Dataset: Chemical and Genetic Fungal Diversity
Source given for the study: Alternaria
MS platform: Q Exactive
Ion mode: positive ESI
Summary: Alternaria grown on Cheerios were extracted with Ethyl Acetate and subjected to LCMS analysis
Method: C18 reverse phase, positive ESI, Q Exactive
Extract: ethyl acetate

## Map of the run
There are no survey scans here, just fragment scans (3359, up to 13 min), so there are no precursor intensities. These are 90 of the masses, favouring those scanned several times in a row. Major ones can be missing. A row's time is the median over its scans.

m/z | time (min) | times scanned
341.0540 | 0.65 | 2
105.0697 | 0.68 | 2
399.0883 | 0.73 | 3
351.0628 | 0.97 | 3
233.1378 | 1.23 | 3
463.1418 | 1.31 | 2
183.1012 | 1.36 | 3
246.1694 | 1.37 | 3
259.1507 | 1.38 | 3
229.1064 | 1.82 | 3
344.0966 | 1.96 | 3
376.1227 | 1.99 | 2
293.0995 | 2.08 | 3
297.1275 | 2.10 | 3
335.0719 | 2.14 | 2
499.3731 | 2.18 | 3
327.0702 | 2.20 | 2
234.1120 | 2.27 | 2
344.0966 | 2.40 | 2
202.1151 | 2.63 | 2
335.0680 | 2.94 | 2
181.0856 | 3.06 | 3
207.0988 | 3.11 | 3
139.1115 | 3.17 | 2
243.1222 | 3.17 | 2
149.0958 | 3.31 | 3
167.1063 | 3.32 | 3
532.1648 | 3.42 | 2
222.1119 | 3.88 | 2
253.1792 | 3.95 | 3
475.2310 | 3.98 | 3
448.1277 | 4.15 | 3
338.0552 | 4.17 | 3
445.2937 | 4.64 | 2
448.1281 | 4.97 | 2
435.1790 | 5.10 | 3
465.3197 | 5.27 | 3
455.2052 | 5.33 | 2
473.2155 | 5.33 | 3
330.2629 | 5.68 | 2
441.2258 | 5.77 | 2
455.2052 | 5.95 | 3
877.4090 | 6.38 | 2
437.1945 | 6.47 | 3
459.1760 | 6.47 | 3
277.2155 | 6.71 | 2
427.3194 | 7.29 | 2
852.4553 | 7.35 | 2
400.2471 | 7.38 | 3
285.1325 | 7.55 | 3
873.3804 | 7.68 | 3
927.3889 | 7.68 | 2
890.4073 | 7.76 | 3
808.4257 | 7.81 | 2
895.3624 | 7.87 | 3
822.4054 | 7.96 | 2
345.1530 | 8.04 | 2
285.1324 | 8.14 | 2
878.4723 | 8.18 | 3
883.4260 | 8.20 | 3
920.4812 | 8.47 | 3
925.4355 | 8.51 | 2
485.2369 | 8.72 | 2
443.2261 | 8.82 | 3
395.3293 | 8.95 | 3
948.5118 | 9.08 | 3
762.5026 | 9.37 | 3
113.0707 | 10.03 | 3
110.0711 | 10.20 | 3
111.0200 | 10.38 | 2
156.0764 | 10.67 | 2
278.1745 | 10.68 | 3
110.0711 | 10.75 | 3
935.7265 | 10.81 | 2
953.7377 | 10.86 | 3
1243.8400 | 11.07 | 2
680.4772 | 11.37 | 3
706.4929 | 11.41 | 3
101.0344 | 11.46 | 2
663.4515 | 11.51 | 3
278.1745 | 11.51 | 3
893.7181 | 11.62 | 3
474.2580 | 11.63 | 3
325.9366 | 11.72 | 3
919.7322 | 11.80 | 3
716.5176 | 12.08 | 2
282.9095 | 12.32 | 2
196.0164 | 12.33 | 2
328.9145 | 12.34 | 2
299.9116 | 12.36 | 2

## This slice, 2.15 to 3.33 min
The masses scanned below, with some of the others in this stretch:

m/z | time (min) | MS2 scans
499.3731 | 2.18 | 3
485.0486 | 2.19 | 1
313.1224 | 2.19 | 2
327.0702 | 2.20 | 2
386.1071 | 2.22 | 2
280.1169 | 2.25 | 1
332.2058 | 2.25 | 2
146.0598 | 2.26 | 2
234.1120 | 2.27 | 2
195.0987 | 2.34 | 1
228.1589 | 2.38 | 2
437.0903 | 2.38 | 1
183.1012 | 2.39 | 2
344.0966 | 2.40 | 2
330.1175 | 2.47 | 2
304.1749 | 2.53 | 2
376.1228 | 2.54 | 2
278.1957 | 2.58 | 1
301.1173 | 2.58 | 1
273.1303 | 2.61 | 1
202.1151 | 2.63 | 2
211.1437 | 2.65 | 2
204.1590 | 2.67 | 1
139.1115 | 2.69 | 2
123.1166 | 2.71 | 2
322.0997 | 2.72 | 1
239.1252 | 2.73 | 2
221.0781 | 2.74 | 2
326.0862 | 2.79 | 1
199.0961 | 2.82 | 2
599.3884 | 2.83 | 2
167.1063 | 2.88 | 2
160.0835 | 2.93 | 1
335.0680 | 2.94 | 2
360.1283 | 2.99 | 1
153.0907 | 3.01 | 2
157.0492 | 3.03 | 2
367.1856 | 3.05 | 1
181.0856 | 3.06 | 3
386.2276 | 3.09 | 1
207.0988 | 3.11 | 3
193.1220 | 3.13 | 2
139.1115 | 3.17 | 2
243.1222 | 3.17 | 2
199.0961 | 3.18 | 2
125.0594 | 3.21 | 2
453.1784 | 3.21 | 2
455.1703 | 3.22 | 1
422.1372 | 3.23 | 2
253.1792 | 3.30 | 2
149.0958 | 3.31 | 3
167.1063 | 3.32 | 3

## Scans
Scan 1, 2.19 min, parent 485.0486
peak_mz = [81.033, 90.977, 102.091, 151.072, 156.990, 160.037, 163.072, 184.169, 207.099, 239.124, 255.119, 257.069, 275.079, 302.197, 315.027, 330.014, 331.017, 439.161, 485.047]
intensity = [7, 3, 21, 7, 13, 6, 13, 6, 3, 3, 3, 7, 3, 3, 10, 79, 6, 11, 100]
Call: By mass alone: 102.091 C5H12NO+, 81.033 C5H5O+.

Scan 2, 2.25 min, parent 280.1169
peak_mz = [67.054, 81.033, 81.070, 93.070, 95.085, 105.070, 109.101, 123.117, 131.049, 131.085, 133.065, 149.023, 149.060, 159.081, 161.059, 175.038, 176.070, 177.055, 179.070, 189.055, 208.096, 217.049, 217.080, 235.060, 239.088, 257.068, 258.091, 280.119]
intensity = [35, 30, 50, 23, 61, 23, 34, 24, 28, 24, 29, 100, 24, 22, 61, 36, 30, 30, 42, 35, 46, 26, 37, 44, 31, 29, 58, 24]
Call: Ion formula probably C14H18NO5+.
Peak formulas, by exact mass:
  67.054 C5H7+
  81.033 C5H5O+
  81.070 C6H9+
  93.070 C7H9+
  95.085 C7H11+
  105.070 C8H9+
  109.101 C8H13+
  123.117 C9H15+
  131.049 C9H7O+
  131.085 C10H11+
  133.065 C9H9O+
  149.023 C8H5O3+
  149.060 C9H9O2+
  159.081 C11H11O+
  161.059 C10H9O2+
  175.038 C10H7O3+
  176.070 C10H10NO2+
  177.055 C10H9O3+
  179.070 C10H11O3+
  189.055 C11H9O3+ (C3H9NO2 lost)
  208.096 C11H14NO3+ (C3H4O2 lost)
  217.049 C12H9O4+
  235.060 C12H11O5+ (C2H7N lost)
  280.119 C14H18NO5+ (precursor)

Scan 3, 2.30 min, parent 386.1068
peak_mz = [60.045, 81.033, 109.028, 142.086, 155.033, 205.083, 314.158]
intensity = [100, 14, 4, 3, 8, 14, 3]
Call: Level 4: C16H20NO10+.
Peak formulas, by exact mass:
  81.033 C5H5O+
  109.028 C6H5O2+
  155.033 C7H7O4+

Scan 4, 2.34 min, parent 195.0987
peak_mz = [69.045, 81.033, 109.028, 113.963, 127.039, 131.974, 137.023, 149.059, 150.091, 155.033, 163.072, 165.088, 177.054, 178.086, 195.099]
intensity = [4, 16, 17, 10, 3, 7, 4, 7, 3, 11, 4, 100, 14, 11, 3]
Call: The ion is C9H16NaO3+. Possibly formed in the source.
Peak formulas, by exact mass:
  81.033 C5H5O+
  165.088 C8H14NaO2+ (CH2O lost)
  195.099 C9H16NaO3+ (precursor)

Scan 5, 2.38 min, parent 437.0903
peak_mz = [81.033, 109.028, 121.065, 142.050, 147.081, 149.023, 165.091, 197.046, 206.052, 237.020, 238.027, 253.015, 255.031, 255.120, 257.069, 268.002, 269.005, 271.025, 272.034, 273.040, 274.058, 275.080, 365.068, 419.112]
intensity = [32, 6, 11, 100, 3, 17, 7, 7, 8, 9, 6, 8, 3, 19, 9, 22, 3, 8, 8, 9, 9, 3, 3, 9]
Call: By mass alone: 165.091 C10H13O2+, 142.050 C6H8NO3+, 121.065 C8H9O+, 109.028 C6H5O2+, 81.033 C5H5O+.

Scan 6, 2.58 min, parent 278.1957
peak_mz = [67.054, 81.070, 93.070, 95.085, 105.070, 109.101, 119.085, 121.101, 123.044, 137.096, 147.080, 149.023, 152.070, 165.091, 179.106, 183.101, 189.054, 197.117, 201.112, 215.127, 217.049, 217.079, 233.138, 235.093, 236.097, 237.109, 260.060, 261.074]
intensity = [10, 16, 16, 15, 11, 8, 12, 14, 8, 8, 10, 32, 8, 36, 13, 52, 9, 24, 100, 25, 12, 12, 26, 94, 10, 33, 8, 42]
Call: The ion is C13H28NO5+. This ion alone may not settle the call.
Peak formulas, by exact mass:
  67.054 C5H7+
  81.070 C6H9+
  93.070 C7H9+
  95.085 C7H11+
  105.070 C8H9+
  109.101 C8H13+
  119.085 C9H11+
  121.101 C9H13+
  123.044 C7H7O2+
  137.096 C9H13O+
  147.080 C10H11O+
  152.070 C8H10NO2+
  165.091 C10H13O2+
  179.106 C11H15O2+
  183.101 C10H15O3+
  197.117 C11H17O3+
  201.112 C10H17O4+
  215.127 C11H19O4+
  233.138 C11H21O5+ (C2H7N lost)

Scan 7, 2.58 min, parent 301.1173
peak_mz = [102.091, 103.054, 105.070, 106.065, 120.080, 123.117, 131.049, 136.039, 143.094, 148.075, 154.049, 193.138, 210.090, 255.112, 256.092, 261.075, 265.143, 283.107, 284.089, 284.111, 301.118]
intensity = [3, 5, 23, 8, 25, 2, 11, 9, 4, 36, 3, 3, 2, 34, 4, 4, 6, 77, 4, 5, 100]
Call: The ion is C16H17N2O4+.
Peak formulas, by exact mass:
  103.054 C8H7+
  105.070 C8H9+
  106.065 C7H8N+
  120.080 C8H10N+
  131.049 C9H7O+
  136.039 C7H6NO2+
  148.075 C9H10NO+
  255.112 C15H15N2O2+ (CH2O2 lost)
  283.107 C16H15N2O3+ (H2O lost)
  301.118 C16H17N2O4+ (precursor)

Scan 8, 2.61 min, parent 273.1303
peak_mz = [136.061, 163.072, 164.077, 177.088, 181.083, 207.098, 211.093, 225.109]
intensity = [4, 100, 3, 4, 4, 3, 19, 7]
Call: Ion formula probably C11H22NaO6+. This ion alone may not settle the call.
Peak formulas, by exact mass:
  211.093 C9H16NaO4+ (C2H6O2 lost)
  225.109 C10H18NaO4+ (CH4O2 lost)

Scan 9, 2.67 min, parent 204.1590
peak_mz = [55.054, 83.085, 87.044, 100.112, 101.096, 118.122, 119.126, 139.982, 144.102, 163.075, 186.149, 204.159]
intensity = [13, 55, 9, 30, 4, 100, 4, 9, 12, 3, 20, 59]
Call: The ion is C10H22NO3+.
Peak formulas, by exact mass:
  55.054 C4H7+
  83.085 C6H11+
  87.044 C4H7O2+
  100.112 C6H14N+
  101.096 C6H13O+
  118.122 C6H16NO+ (C4H6O2 lost)
  144.102 C7H14NO2+ (C3H8O lost)
  186.149 C10H20NO2+ (H2O lost)
  204.159 C10H22NO3+ (precursor)

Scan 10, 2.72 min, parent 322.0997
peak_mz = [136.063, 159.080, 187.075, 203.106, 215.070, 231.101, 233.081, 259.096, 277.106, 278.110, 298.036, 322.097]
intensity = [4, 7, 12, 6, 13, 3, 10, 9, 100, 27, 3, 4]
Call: Ion formula probably C16H17O7+. The selected precursor is its M+1 isotope peak.

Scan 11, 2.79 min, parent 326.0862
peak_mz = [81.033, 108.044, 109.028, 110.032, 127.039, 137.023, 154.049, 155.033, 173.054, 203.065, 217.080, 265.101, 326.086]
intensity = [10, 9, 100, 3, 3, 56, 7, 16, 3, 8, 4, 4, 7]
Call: Ion formula probably C14H16NO8+.
Peak formulas, by exact mass:
  81.033 C5H5O+
  108.044 C6H6NO+
  109.028 C6H5O2+
  137.023 C7H5O3+
  154.049 C7H8NO3+
  155.033 C7H7O4+
  326.086 C14H16NO8+ (precursor)

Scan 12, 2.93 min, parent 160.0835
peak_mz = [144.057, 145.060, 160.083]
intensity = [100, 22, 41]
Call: Likely formula C11H10O ([M+H]+, ion C11H11O+). The selected precursor is its M+1 isotope peak.

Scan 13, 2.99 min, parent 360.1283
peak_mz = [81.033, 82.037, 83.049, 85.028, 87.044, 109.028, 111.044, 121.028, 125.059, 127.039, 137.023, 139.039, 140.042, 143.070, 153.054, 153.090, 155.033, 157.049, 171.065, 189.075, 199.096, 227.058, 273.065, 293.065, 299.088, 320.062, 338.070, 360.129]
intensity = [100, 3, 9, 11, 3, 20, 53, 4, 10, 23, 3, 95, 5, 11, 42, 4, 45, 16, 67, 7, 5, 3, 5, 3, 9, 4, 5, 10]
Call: Likely formula C15H18O9 ([M+NH4]+, ion C15H22NO9+).
Peak formulas, by exact mass:
  81.033 C5H5O+
  83.049 C5H7O+
  85.028 C4H5O2+
  109.028 C6H5O2+
  111.044 C6H7O2+
  121.028 C7H5O2+
  125.059 C7H9O2+
  127.039 C6H7O3+
  139.039 C7H7O3+
  143.070 C7H11O3+
  153.054 C8H9O3+
  153.090 C9H13O2+
  155.033 C7H7O4+
  157.049 C7H9O4+
  171.065 C8H11O4+
  189.075 C8H13O5+
  199.096 C10H15O4+
  360.129 C15H22NO9+ (precursor)

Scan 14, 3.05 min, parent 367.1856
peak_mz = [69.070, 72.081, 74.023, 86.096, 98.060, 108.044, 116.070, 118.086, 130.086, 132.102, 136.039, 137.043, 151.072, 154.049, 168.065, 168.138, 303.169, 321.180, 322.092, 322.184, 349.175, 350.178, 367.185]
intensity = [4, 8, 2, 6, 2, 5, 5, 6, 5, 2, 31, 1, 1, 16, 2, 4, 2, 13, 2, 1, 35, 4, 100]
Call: Likely formula C18H26N2O6 ([M+H]+, ion C18H27N2O6+).
Peak formulas, by exact mass:
  69.070 C5H9+
  72.081 C4H10N+
  74.023 C2H4NO2+
  86.096 C5H12N+
  98.060 C5H8NO+
  108.044 C6H6NO+
  116.070 C5H10NO2+
  118.086 C5H12NO2+
  130.086 C6H12NO2+
  132.102 C6H14NO2+
  136.039 C7H6NO2+
  154.049 C7H8NO3+
  168.065 C8H10NO3+
  168.138 C10H18NO+
  303.169 C17H23N2O3+ (CH2O2 + H2O lost)
  321.180 C17H25N2O4+ (CH2O2 lost)
  349.175 C18H25N2O5+ (H2O lost)
  367.185 C18H27N2O6+ (precursor)

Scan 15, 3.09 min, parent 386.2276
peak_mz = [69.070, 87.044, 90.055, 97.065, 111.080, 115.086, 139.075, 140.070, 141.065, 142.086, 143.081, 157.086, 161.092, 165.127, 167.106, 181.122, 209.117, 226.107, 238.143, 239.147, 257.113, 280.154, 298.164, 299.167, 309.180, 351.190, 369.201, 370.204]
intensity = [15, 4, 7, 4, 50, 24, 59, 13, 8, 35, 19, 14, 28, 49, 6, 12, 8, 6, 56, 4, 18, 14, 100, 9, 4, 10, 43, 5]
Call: The ion is C18H32N3O6+.
Peak formulas, by exact mass:
  69.070 C5H9+
  87.044 C4H7O2+
  90.055 C3H8NO2+
  97.065 C6H9O+
  111.080 C7H11O+
  115.086 C5H11N2O+
  139.075 C8H11O2+
  140.070 C7H10NO2+
  141.065 C6H9N2O2+
  142.086 C7H12NO2+
  143.081 C6H11N2O2+
  157.086 C8H13O3+
  161.092 C6H13N2O3+
  165.127 C11H17O+
  167.106 C10H15O2+
  181.122 C11H17O2+
  209.117 C12H17O3+
  226.107 C11H16NO4+
  238.143 C13H20NO3+
  257.113 C11H17N2O5+
  280.154 C15H22NO4+
  298.164 C15H24NO5+ (C3H8N2O lost)
  309.180 C16H25N2O4+ (C2H7NO2 lost)
  351.190 C18H27N2O5+ (H2O + NH3 lost)
  369.201 C18H29N2O6+ (NH3 lost)

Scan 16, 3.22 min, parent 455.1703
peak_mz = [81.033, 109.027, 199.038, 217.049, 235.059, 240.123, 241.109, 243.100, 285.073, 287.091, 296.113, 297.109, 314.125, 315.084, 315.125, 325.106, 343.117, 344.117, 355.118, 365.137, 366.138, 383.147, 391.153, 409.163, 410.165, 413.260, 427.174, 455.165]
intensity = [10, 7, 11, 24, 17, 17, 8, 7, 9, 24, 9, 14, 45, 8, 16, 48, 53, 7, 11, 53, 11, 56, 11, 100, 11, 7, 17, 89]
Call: Precursor loses CH2O2 + H2O to 391.153. By mass alone: 81.033 C5H5O+.

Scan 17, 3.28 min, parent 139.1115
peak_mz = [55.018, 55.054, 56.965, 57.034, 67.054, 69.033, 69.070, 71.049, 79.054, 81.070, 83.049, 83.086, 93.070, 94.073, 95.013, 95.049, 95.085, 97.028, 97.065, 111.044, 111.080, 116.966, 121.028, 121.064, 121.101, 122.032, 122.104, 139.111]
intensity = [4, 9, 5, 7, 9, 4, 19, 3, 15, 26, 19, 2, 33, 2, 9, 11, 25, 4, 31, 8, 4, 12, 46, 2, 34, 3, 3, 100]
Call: Likely formula C9H14O ([M+H]+, ion C9H15O+).
Peak formulas, by exact mass:
  55.018 C3H3O+ (C6H12 lost)
  55.054 C4H7+ (C5H8O lost)
  57.034 C3H5O+ (C6H10 lost)
  67.054 C5H7+ (C4H8O lost)
  69.033 C4H5O+ (C5H10 lost)
  69.070 C5H9+ (C4H6O lost)
  71.049 C4H7O+ (C5H8 lost)
  79.054 C6H7+ (C3H8O lost)
  81.070 C6H9+ (C3H6O lost)
  83.049 C5H7O+ (C4H8 lost)
  83.086 C6H11+ (C3H4O lost)
  93.070 C7H9+ (C2H6O lost)
  95.049 C6H7O+ (C3H8 lost)
  95.085 C7H11+ (C2H4O lost)
  97.065 C6H9O+ (C3H6 lost)
  111.080 C7H11O+ (C2H4 lost)
  121.101 C9H13+ (H2O lost)
  139.111 C9H15O+ (precursor)

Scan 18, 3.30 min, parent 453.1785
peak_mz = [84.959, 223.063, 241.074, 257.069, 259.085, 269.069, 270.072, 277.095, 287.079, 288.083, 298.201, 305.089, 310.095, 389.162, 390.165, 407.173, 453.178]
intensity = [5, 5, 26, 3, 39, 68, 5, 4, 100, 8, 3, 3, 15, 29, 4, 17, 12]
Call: Candidate ion formulas, none certain: C20H29N4O6S+, score 0.08. Precursor loses CH2O2 to 407.173, CH2O2 + H2O to 389.162.

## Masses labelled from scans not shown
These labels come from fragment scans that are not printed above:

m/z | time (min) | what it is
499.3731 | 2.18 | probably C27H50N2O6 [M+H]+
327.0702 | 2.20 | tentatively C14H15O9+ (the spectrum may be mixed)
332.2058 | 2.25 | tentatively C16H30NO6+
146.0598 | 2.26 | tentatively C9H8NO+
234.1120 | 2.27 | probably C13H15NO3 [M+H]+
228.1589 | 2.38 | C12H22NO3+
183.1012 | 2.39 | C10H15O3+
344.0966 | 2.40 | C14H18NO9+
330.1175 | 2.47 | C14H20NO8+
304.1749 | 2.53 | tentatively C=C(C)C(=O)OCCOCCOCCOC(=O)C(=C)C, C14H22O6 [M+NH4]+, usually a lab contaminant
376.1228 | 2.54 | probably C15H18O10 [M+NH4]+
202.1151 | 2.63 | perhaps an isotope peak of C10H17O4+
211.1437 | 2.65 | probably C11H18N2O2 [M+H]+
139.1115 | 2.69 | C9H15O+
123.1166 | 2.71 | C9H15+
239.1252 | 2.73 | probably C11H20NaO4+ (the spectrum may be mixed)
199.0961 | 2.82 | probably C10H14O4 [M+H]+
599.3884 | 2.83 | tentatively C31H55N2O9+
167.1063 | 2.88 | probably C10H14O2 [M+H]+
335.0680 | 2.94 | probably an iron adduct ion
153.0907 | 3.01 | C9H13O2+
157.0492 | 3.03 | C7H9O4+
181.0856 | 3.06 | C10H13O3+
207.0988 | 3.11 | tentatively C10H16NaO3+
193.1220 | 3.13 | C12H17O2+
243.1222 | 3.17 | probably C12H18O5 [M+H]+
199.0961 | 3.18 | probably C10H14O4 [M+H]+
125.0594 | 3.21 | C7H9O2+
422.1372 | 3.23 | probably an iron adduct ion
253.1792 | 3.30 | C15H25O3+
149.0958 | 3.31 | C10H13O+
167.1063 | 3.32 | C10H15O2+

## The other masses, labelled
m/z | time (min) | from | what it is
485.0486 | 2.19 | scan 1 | unknown
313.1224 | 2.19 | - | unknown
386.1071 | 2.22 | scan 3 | C16H20NO10+
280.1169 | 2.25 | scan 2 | tentatively C14H18NO5+
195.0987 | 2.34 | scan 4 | probably C9H16NaO3+
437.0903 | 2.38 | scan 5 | unknown
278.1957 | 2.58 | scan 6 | probably C13H28NO5+
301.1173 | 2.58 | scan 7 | C16H17N2O4+
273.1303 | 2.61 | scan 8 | tentatively C11H22NaO6+
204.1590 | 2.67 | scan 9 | C10H22NO3+
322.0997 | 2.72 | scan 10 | perhaps an isotope peak of C16H17O7+
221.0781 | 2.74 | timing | probably [M+Na]+ of the molecule that gives 199.0961 (C10H14O4)
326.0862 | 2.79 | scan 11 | tentatively C14H16NO8+
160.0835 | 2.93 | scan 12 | perhaps an isotope peak of C11H11O+
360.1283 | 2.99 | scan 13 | probably C15H18O9 [M+NH4]+
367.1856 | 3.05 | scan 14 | probably C18H26N2O6 [M+H]+
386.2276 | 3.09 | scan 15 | C18H32N3O6+
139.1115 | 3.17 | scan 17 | probably C9H14O [M+H]+
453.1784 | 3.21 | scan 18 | unknown
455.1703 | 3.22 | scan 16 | unknown

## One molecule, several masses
- At 2.82 min, 2 masses probably come from one molecule, C10H14O4: 199.0961 [M+H]+ and 221.0781 [M+Na]+.